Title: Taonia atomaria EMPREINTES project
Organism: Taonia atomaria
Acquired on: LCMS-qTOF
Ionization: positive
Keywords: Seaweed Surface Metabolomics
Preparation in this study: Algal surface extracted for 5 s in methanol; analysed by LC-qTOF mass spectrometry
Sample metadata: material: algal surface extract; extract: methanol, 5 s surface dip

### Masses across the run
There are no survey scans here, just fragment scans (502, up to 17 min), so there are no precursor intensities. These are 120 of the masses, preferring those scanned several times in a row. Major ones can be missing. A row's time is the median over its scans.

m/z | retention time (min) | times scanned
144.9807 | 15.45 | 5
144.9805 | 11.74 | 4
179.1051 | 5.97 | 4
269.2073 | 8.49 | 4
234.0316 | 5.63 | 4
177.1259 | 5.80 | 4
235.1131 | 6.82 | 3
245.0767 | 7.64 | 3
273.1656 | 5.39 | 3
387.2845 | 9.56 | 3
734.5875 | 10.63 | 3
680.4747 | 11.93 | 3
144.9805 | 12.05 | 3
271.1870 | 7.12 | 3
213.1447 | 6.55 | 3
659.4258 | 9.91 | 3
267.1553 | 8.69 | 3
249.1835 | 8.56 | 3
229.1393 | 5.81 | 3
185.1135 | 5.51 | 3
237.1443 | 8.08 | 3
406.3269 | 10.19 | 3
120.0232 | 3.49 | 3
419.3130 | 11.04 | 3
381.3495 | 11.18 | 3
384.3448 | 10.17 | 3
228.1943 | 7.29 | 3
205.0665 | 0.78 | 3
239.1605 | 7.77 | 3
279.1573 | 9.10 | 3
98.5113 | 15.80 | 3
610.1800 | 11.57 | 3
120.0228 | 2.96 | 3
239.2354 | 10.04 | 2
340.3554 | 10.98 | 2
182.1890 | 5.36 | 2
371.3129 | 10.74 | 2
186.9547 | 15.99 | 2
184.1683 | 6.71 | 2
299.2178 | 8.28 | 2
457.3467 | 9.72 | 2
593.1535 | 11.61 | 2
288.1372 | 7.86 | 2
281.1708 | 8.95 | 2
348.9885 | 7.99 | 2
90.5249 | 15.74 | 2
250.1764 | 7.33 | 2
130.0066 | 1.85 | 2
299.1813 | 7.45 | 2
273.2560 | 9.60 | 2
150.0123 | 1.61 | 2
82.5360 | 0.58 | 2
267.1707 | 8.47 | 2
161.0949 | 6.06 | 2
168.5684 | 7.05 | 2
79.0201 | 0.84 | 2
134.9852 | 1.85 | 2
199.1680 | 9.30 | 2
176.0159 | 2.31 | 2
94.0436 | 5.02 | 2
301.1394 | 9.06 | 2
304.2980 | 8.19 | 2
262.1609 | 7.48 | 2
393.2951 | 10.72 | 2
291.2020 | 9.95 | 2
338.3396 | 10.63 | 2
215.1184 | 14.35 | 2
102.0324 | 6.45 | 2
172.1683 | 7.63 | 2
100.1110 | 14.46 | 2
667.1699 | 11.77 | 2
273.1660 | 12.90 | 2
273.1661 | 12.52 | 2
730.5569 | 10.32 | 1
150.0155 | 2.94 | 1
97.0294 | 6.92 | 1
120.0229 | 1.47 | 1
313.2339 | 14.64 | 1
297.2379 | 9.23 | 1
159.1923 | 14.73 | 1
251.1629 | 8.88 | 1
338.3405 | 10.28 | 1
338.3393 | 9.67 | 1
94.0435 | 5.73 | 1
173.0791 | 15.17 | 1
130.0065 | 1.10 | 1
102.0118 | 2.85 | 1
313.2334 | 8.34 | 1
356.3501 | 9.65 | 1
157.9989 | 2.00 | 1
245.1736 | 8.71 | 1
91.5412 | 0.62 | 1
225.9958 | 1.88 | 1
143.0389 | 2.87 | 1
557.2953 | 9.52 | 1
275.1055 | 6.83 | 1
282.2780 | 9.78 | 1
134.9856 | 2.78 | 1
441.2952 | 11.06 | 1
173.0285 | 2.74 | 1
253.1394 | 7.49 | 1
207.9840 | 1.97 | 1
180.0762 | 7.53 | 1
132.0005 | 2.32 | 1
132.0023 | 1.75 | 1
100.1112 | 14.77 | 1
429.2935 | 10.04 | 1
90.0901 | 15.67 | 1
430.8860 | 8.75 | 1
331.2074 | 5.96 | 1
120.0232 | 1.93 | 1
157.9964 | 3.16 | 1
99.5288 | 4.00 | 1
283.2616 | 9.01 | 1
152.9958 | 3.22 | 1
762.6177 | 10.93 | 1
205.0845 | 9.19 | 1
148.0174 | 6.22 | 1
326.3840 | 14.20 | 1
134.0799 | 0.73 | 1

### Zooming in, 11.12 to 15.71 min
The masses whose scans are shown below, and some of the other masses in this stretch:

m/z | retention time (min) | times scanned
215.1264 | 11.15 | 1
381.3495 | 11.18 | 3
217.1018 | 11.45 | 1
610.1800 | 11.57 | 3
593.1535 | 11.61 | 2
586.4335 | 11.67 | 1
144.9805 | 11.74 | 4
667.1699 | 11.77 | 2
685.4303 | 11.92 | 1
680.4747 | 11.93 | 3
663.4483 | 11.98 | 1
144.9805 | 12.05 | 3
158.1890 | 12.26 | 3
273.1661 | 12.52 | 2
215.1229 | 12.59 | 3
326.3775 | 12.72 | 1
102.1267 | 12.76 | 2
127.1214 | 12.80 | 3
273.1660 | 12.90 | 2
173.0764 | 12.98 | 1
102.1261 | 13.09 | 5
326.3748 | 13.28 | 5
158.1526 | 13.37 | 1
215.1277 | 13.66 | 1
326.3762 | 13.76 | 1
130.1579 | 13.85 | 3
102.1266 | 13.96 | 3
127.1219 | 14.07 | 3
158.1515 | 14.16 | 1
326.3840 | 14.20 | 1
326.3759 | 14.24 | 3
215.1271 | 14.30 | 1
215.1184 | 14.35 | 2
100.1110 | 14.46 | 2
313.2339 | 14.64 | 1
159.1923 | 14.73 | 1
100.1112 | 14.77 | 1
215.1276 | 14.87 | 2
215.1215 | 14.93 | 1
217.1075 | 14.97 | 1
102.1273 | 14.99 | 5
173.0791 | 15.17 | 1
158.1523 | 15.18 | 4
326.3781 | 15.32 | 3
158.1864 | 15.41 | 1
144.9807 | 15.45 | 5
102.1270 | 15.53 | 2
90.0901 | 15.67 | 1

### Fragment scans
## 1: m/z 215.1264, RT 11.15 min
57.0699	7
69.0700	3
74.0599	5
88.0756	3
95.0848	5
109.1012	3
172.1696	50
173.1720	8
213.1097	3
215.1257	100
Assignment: Fragments with one fitting formula: 69.0700 C5H9+, 57.0699 C4H9+. No confident formula. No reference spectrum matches.

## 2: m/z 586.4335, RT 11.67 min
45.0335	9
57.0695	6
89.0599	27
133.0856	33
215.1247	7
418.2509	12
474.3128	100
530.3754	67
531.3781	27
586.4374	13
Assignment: Best ion formula, uncertain: C38H56N3O2+. Estimated probability 0.81.
Peaks:
586.4374 C38H56N3O2+ precursor
530.3754 C34H48N3O2+ loss of C4H8
474.3128 C30H40N3O2+ loss of C8H16
418.2509 C26H32N3O2+ loss of C12H24
57.0695 C4H9+
45.0335 C2H5O+

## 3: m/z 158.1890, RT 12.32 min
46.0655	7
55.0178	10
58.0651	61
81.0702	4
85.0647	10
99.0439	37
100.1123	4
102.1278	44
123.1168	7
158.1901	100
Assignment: Ion formula C10H24N+; adduct and structure open. Estimated probability 1.00. Likely class: Organonitrogen compounds.
Peaks:
158.1901 C10H24N+ precursor
102.1278 C6H16N+ loss of C4H8
100.1123 C6H14N+ loss of C4H10
58.0651 C3H8N+ loss of C7H16
46.0655 C2H8N+ loss of C8H16

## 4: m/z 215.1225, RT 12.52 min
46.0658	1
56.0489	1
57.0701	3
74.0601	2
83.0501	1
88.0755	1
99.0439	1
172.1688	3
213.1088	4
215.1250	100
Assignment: Fragments with one fitting formula: 88.0755 C4H10NO+, 83.0501 C5H7O+, 74.0601 C3H8NO+, 57.0701 C4H9+, 56.0489 C3H6N+, 46.0658 C2H8N+. No confident formula. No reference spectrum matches.

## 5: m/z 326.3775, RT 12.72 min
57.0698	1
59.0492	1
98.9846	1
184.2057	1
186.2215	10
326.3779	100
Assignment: Tentatively Didecyl-dimethylammonium, CCCCCCCCCC[N+](C)(C)CCCCCCCCCC or a related isomer (C22H48N, [M]+). Estimated probability 0.68. Likely class: Organonitrogen compounds.
Peaks:
326.3779 C22H48N+ precursor
186.2215 C12H28N+ loss of C10H20
184.2057 C12H26N+ loss of C10H22
57.0698 C4H9+

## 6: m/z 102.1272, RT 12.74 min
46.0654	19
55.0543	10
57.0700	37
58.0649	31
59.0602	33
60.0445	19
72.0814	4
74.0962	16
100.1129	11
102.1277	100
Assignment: Likely formula C6H15N ([M+H]+, ion C6H16N+). Estimated probability 0.96. Likely class: Organonitrogen compounds.
Peaks:
102.1277 C6H16N+ precursor
74.0962 C4H12N+ loss of C2H4
72.0814 C4H10N+ loss of C2H6
58.0649 C3H8N+ loss of C3H8
57.0700 C4H9+ loss of C2H7N
55.0543 C4H7+
46.0654 C2H8N+ loss of C4H8
Possible structures for C6H15N [M+H]+ (probability):
0.33 N,N-dimethylbutylamine, CCCCN(C)C
0.11 Triethylamine, CCN(CC)CC
0.04 hexylamine, CCCCCCN
0.52 not listed

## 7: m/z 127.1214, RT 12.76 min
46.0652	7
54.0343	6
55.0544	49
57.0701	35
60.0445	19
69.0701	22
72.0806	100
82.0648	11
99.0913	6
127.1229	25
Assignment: Likely formula C7H14N2 ([M+H]+, ion C7H15N2+). Estimated probability 0.91.
Peaks:
127.1229 C7H15N2+ precursor
99.0913 C5H11N2+ loss of C2H4
82.0648 C5H8N+ loss of C2H7N
72.0806 C4H10N+ loss of C3H5N
69.0701 C5H9+ loss of C2H6N2
57.0701 C4H9+ loss of C3H6N2
55.0544 C4H7+ loss of C3H8N2
54.0343 C3H4N+ loss of C4H11N
46.0652 C2H8N+ loss of C5H7N

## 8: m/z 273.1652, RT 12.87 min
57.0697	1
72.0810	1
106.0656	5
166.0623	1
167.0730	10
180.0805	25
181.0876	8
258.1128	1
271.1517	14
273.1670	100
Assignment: Fragments with one fitting formula: 72.0810 C4H10N+, 57.0697 C4H9+. No confident formula. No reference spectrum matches.

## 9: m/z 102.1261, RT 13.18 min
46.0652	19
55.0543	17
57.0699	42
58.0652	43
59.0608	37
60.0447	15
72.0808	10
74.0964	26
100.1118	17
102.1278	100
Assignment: Likely formula C6H15N ([M+H]+, ion C6H16N+). Estimated probability 0.88. Likely class: Organonitrogen compounds.
Peaks:
102.1278 C6H16N+ precursor
74.0964 C4H12N+ loss of C2H4
72.0808 C4H10N+ loss of C2H6
58.0652 C3H8N+ loss of C3H8
57.0699 C4H9+ loss of C2H7N
55.0543 C4H7+
46.0652 C2H8N+ loss of C4H8
Possible structures for C6H15N [M+H]+ (probability):
0.13 Triethylamine, CCN(CC)CC
0.12 hexylamine, CCCCCCN
0.12 N,N-dimethylbutylamine, CCCCN(C)C
0.08 methanidyl(pentan-2-yl)azanium, [CH2-][NH2+]C(C)CCC
0.55 not listed

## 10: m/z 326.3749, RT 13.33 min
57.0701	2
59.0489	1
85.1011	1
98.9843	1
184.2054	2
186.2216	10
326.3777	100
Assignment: Tentatively Didecyl-dimethylammonium, CCCCCCCCCC[N+](C)(C)CCCCCCCCCC or a related isomer (C22H48N, [M]+). Estimated probability 0.66. Likely class: Organonitrogen compounds.
Peaks:
326.3777 C22H48N+ precursor
186.2216 C12H28N+ loss of C10H20
184.2054 C12H26N+ loss of C10H22
85.1011 C6H13+
57.0701 C4H9+

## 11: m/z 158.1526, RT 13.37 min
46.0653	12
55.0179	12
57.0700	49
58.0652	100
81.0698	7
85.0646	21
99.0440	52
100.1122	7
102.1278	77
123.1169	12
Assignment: Best ion formula, uncertain: C9H20NO+. A better scan would help confirm this. Estimated probability 0.64.
Peaks:
123.1169 C9H15+ loss of H2O + NH3
102.1278 C6H16N+ loss of C3H4O
100.1122 C6H14N+ loss of C3H6O
85.0646 C5H9O+ loss of C4H11N
81.0698 C6H9+
58.0652 C3H8N+ loss of C6H12O
57.0700 C4H9+ loss of C5H11NO
55.0179 C3H3O+
46.0653 C2H8N+ loss of C7H12O
Possible structures for C9H19NO [M+H]+ (probability):
0.34 2,2,6,6-Tetramethyl-4-piperidinol, CC1(C)CC(O)CC(C)(C)N1
0.66 not listed

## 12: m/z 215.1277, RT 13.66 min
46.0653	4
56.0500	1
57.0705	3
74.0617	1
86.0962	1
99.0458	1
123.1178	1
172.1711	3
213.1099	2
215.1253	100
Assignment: Fragments with one fitting formula: 123.1178 C9H15+, 86.0962 C5H12N+, 57.0705 C4H9+, 56.0500 C3H6N+, 46.0653 C2H8N+. No confident formula. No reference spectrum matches.

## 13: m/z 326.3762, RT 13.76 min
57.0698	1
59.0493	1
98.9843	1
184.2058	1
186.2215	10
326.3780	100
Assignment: Tentatively Didecyl-dimethylammonium, CCCCCCCCCC[N+](C)(C)CCCCCCCCCC or a related isomer (C22H48N, [M]+). Estimated probability 0.66. Likely class: Organonitrogen compounds.
Peaks:
326.3780 C22H48N+ precursor
186.2215 C12H28N+ loss of C10H20
184.2058 C12H26N+ loss of C10H22
57.0698 C4H9+

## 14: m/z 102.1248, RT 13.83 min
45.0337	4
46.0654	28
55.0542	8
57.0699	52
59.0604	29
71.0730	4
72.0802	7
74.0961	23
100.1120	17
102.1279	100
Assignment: Likely formula C6H15N ([M+H]+, ion C6H16N+). Estimated probability 0.89. Likely class: Organonitrogen compounds.
Peaks:
102.1279 C6H16N+ precursor
74.0961 C4H12N+ loss of C2H4
72.0802 C4H10N+ loss of C2H6
57.0699 C4H9+ loss of C2H7N
55.0542 C4H7+
46.0654 C2H8N+ loss of C4H8
Possible structures for C6H15N [M+H]+ (probability):
0.30 Triethylamine, CCN(CC)CC
0.19 N,N-dimethylbutylamine, CCCCN(C)C
0.51 not listed

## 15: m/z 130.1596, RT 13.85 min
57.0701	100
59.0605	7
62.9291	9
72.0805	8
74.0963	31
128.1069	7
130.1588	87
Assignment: Fragments with one fitting formula: 74.0963 C4H12N+, 72.0805 C4H10N+, 57.0701 C4H9+. No confident formula. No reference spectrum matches.

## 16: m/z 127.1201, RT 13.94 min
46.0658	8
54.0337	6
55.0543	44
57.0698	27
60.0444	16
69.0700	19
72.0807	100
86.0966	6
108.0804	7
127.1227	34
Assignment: Fragments with one fitting formula: 46.0658 C2H8N+. No confident formula. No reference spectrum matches.

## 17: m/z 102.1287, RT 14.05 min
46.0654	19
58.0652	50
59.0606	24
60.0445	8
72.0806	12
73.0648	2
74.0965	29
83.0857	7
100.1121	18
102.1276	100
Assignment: Likely formula C6H15N ([M+H]+, ion C6H16N+). Estimated probability 0.90. Likely class: Organonitrogen compounds.
Peaks:
102.1276 C6H16N+ precursor
74.0965 C4H12N+ loss of C2H4
72.0806 C4H10N+ loss of C2H6
58.0652 C3H8N+ loss of C3H8
46.0654 C2H8N+ loss of C4H8
Possible structures for C6H15N [M+H]+ (probability):
0.26 Triethylamine, CCN(CC)CC
0.26 hexylamine, CCCCCCN
0.48 not listed

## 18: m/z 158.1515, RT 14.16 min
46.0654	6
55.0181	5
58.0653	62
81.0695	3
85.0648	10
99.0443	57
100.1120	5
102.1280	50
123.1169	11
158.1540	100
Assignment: Tentatively 2,2,6,6-Tetramethyl-4-piperidinol, CC1(C)CC(O)CC(C)(C)N1 (C9H19NO, [M+H]+). Estimated probability 0.54.
Peaks:
158.1540 C9H20NO+ precursor
123.1169 C9H15+ loss of H2O + NH3
102.1280 C6H16N+ loss of C3H4O
100.1120 C6H14N+ loss of C3H6O
85.0648 C5H9O+ loss of C4H11N
81.0695 C6H9+
58.0653 C3H8N+ loss of C6H12O
55.0181 C3H3O+
46.0654 C2H8N+ loss of C7H12O
Possible structures for C9H19NO [M+H]+ (probability):
0.54 2,2,6,6-Tetramethyl-4-piperidinol, CC1(C)CC(O)CC(C)(C)N1
0.46 not listed

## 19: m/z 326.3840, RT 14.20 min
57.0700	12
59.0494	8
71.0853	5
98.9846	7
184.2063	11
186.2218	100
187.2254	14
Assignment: Fragments with one fitting formula: 59.0494 C3H7O+, 57.0700 C4H9+. No confident formula. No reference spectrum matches.

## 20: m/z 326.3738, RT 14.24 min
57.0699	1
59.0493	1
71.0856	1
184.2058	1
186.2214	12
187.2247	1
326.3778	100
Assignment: Likely Didecyl-dimethylammonium, CCCCCCCCCC[N+](C)(C)CCCCCCCCCC or a close isomer (C22H48N, [M]+). Estimated probability 0.74. Likely class: Organonitrogen compounds.
Peaks:
326.3778 C22H48N+ precursor
186.2214 C12H28N+ loss of C10H20
184.2058 C12H26N+ loss of C10H22
71.0856 C5H11+
57.0699 C4H9+

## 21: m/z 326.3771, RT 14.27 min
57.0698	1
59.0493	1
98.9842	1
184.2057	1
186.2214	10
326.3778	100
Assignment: Ion formula C22H48N+; adduct and structure open. Estimated probability 1.00. Likely class: Organonitrogen compounds.
Peaks:
326.3778 C22H48N+ precursor
186.2214 C12H28N+ loss of C10H20
184.2057 C12H26N+ loss of C10H22
57.0698 C4H9+

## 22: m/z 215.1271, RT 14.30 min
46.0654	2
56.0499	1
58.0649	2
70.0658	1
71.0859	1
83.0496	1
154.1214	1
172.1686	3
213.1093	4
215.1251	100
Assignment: Fragments with one fitting formula: 71.0859 C5H11+, 70.0658 C4H8N+, 58.0649 C3H8N+, 56.0499 C3H6N+, 46.0654 C2H8N+. No confident formula. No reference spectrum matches.

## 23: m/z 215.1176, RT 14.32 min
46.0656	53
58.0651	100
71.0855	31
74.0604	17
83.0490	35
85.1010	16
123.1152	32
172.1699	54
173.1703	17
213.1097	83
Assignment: Fragments with one fitting formula: 85.1010 C6H13+, 74.0604 C3H8NO+, 71.0855 C5H11+, 46.0656 C2H8N+. No confident formula. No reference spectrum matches.

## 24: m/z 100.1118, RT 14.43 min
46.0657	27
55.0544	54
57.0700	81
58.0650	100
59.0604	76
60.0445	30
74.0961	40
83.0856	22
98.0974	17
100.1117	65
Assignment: Likely formula C6H13N ([M+H]+, ion C6H14N+). A better scan would help confirm this. Estimated probability 0.88.
Peaks:
100.1117 C6H14N+ precursor
83.0856 C6H11+ loss of NH3
74.0961 C4H12N+ loss of C2H2
58.0650 C3H8N+ loss of C3H6
57.0700 C4H9+ loss of C2H5N
55.0544 C4H7+ loss of C2H7N
46.0657 C2H8N+ loss of C4H6

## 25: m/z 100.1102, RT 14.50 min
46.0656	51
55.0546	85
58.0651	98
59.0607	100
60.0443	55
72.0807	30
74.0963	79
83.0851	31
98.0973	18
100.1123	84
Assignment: Likely formula C6H13N ([M+H]+, ion C6H14N+). Estimated probability 0.88.
Peaks:
100.1123 C6H14N+ precursor
83.0851 C6H11+ loss of NH3
74.0963 C4H12N+ loss of C2H2
72.0807 C4H10N+ loss of C2H4
58.0651 C3H8N+ loss of C3H6
55.0546 C4H7+ loss of C2H7N
46.0656 C2H8N+ loss of C4H6
Possible structures for C6H13N [M+H]+ (probability):
0.13 Cyclohexylamine, NC1CCCCC1
0.07 2,2,3-trimethylcyclopropan-1-amine, CC1C(N)C1(C)C
0.06 Hexamethyleneimine, C1CCCNCC1
0.06 2,4-dimethylcyclobutan-1-amine, CC1CC(C)C1N
0.05 (1,2-dimethylcyclopropyl)methanamine, CC1CC1(C)CN
0.63 not listed

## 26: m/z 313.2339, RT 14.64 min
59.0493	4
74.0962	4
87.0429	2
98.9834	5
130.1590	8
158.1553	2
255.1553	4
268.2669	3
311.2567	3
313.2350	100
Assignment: Fragments with one fitting formula: 158.1553 C9H20NO+, 130.1590 C8H20N+, 87.0429 C4H7O2+, 74.0962 C4H12N+, 59.0493 C3H7O+. No confident formula. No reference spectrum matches.

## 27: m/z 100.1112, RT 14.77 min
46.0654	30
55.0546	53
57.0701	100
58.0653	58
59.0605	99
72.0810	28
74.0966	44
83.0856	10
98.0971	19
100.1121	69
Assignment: Likely formula C6H13N ([M+H]+, ion C6H14N+). Estimated probability 0.97.
Peaks:
100.1121 C6H14N+ precursor
83.0856 C6H11+ loss of NH3
74.0966 C4H12N+ loss of C2H2
72.0810 C4H10N+ loss of C2H4
58.0653 C3H8N+ loss of C3H6
57.0701 C4H9+ loss of C2H5N
55.0546 C4H7+ loss of C2H7N
46.0654 C2H8N+ loss of C4H6

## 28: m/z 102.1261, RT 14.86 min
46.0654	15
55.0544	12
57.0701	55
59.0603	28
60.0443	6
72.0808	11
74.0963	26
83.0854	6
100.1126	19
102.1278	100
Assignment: Likely formula C6H15N ([M+H]+, ion C6H16N+). Estimated probability 0.89. Likely class: Organonitrogen compounds.
Peaks:
102.1278 C6H16N+ precursor
74.0963 C4H12N+ loss of C2H4
72.0808 C4H10N+ loss of C2H6
57.0701 C4H9+ loss of C2H7N
55.0544 C4H7+
46.0654 C2H8N+ loss of C4H8
Possible structures for C6H15N [M+H]+ (probability):
0.30 Triethylamine, CCN(CC)CC
0.19 N,N-dimethylbutylamine, CCCCN(C)C
0.51 not listed

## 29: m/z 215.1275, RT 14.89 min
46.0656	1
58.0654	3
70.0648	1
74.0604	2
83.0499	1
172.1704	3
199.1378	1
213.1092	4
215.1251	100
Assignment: Fragments with one fitting formula: 83.0499 C5H7O+, 70.0648 C4H8N+, 58.0654 C3H8N+, 46.0656 C2H8N+. No confident formula. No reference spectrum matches.

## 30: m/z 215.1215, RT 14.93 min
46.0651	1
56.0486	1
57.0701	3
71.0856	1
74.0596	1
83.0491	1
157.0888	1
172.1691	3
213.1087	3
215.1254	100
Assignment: Fragments with one fitting formula: 74.0596 C3H8NO+, 71.0856 C5H11+, 57.0701 C4H9+, 56.0486 C3H6N+, 46.0651 C2H8N+. No confident formula. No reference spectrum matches.

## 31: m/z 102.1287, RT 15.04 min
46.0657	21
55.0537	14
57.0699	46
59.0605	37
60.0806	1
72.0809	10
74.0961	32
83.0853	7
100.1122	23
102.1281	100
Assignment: Losses from the precursor: C4H8 to 46.0657. Fragments with one fitting formula: 100.1122 C6H14N+, 74.0961 C4H12N+, 72.0809 C4H10N+, 57.0699 C4H9+, 46.0657 C2H8N+. No confident formula. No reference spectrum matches.

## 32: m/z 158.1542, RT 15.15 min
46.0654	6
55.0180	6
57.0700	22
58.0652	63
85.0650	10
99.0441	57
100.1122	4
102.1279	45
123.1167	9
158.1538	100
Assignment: Fragments with one fitting formula: 102.1279 C6H16N+, 100.1122 C6H14N+, 58.0652 C3H8N+, 57.0700 C4H9+, 46.0654 C2H8N+. No confident formula. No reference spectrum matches.

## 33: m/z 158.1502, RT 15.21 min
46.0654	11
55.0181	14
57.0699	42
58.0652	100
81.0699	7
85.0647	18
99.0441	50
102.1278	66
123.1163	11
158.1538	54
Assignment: Likely formula C9H19NO ([M+H]+, ion C9H20NO+). Estimated probability 0.89.
Peaks:
158.1538 C9H20NO+ precursor
123.1163 C9H15+ loss of H2O + NH3
102.1278 C6H16N+ loss of C3H4O
85.0647 C5H9O+ loss of C4H11N
81.0699 C6H9+
58.0652 C3H8N+ loss of C6H12O
57.0699 C4H9+ loss of C5H11NO
55.0181 C3H3O+
46.0654 C2H8N+ loss of C7H12O
Possible structures for C9H19NO [M+H]+ (probability):
0.24 2,2,6,6-Tetramethyl-4-piperidinol, CC1(C)CC(O)CC(C)(C)N1
0.76 not listed

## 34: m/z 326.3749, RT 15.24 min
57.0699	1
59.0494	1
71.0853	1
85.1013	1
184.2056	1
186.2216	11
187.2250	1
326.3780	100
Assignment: Likely Didecyl-dimethylammonium, CCCCCCCCCC[N+](C)(C)CCCCCCCCCC or a close isomer (C22H48N, [M]+). Estimated probability 0.74. Likely class: Organonitrogen compounds.
Peaks:
326.3780 C22H48N+ precursor
186.2216 C12H28N+ loss of C10H20
184.2056 C12H26N+ loss of C10H22
85.1013 C6H13+
71.0853 C5H11+
57.0699 C4H9+

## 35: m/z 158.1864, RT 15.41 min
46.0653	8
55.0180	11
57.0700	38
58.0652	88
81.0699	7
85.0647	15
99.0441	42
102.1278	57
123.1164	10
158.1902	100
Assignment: No confident formula. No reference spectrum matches.

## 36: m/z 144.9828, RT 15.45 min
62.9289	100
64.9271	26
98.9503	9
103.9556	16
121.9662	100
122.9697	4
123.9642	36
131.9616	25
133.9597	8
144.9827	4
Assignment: Likely inorganic or metal-containing ion. Estimated probability 0.80.

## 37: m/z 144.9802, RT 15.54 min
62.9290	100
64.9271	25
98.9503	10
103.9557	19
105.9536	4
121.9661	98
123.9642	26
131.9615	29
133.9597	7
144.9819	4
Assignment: Likely inorganic or metal-containing ion. Estimated probability 0.80.

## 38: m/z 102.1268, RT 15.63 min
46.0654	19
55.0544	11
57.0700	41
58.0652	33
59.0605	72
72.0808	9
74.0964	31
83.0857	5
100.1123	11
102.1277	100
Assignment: Likely formula C6H15N ([M+H]+, ion C6H16N+). Estimated probability 0.85. Likely class: Organonitrogen compounds. A better scan would help confirm this.
Peaks:
102.1277 C6H16N+ precursor
74.0964 C4H12N+ loss of C2H4
72.0808 C4H10N+ loss of C2H6
58.0652 C3H8N+ loss of C3H8
57.0700 C4H9+ loss of C2H7N
55.0544 C4H7+
46.0654 C2H8N+ loss of C4H8
Possible structures for C6H15N [M+H]+ (probability):
0.32 N,N-dimethylbutylamine, CCCCN(C)C
0.20 Triethylamine, CCN(CC)CC
0.48 not listed

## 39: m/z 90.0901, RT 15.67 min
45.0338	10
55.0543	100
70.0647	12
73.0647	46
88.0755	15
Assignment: Ion formula C4H12NO+; adduct and structure open. Estimated probability 1.00.
Peaks:
73.0647 C4H9O+ loss of NH3
55.0543 C4H7+ loss of H2O + NH3
45.0338 C2H5O+ loss of C2H7N

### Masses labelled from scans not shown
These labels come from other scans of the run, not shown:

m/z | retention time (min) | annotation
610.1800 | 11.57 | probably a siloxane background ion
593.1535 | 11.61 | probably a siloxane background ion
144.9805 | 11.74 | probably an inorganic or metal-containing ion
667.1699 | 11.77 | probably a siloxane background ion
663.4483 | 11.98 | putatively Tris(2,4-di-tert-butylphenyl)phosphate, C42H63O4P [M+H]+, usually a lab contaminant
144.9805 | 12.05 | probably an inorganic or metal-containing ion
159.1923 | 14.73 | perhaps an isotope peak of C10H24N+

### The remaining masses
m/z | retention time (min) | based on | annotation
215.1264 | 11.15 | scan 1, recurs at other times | unknown (perhaps background, or a peak's tail)
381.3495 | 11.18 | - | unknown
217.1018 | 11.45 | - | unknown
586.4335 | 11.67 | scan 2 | tentatively C38H56N3O2+
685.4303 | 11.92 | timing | probably [M+Na]+ of the molecule that gives 663.4483 (putatively Tris(2,4-di-tert-butylphenyl)phosphate), usually a lab contaminant
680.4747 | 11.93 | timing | probably [M+NH4]+ of the molecule that gives 663.4483 (putatively Tris(2,4-di-tert-butylphenyl)phosphate), usually a lab contaminant
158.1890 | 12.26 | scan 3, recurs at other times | C10H24N+ (perhaps background, or a peak's tail)
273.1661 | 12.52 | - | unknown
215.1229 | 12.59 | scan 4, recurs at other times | unknown (perhaps background, or a peak's tail)
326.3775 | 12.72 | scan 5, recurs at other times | tentatively Didecyl-dimethylammonium or an isomer, C22H48N [M]+, usually a lab contaminant (perhaps background, or a peak's tail)
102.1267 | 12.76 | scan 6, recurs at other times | probably C6H15N [M+H]+ (perhaps background, or a peak's tail)
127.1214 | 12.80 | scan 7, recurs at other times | probably C7H14N2 [M+H]+ (perhaps background, or a peak's tail)
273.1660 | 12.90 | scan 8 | unknown
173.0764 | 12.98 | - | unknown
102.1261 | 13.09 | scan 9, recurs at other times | probably C6H15N [M+H]+ (perhaps background, or a peak's tail)
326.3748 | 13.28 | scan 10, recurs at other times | tentatively Didecyl-dimethylammonium or an isomer, C22H48N [M]+, usually a lab contaminant (perhaps background, or a peak's tail)
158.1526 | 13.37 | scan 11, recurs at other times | tentatively C9H20NO+ (perhaps background, or a peak's tail)
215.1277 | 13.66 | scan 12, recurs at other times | unknown (perhaps background, or a peak's tail)
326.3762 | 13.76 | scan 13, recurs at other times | tentatively Didecyl-dimethylammonium or an isomer, C22H48N [M]+, usually a lab contaminant (perhaps background, or a peak's tail)
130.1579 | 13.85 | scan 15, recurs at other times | unknown (perhaps background, or a peak's tail)
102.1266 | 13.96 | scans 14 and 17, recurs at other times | probably C6H15N [M+H]+ (perhaps background, or a peak's tail)
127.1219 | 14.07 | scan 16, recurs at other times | unknown (perhaps background, or a peak's tail)
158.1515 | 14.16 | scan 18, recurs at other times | tentatively 2,2,6,6-Tetramethyl-4-piperidinol, C9H19NO [M+H]+, usually a lab contaminant (perhaps background, or a peak's tail)
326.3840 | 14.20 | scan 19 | unknown
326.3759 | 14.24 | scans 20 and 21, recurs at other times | likely Didecyl-dimethylammonium or an isomer, C22H48N [M]+, usually a lab contaminant (perhaps background, or a peak's tail)
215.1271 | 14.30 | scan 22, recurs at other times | unknown (perhaps background, or a peak's tail)
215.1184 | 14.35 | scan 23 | unknown
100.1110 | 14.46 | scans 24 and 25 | probably C6H13N [M+H]+
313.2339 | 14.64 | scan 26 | unknown
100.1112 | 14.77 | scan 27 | probably C6H13N [M+H]+
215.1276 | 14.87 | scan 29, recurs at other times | unknown (perhaps background, or a peak's tail)
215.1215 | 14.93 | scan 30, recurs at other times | unknown (perhaps background, or a peak's tail)
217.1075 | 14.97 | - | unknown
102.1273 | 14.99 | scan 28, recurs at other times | probably C6H15N [M+H]+ (perhaps background, or a peak's tail)
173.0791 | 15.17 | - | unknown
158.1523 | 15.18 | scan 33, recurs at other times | probably C9H19NO [M+H]+ (perhaps background, or a peak's tail)
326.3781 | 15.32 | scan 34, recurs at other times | likely Didecyl-dimethylammonium or an isomer, C22H48N [M]+, usually a lab contaminant (perhaps background, or a peak's tail)
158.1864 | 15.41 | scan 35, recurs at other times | unknown (perhaps background, or a peak's tail)
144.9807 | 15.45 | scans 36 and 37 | probably an inorganic or metal-containing ion
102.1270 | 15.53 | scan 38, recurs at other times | probably C6H15N [M+H]+ (perhaps background, or a peak's tail)
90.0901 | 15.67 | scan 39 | C4H12NO+

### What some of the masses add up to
- At 11.98 min, 3 masses probably come from one molecule, putatively Tris(2,4-di-tert-butylphenyl)phosphate (C42H63O4P), usually a lab contaminant: 663.4483 [M+H]+, 685.4303 [M+Na]+ and 680.4747 [M+NH4]+.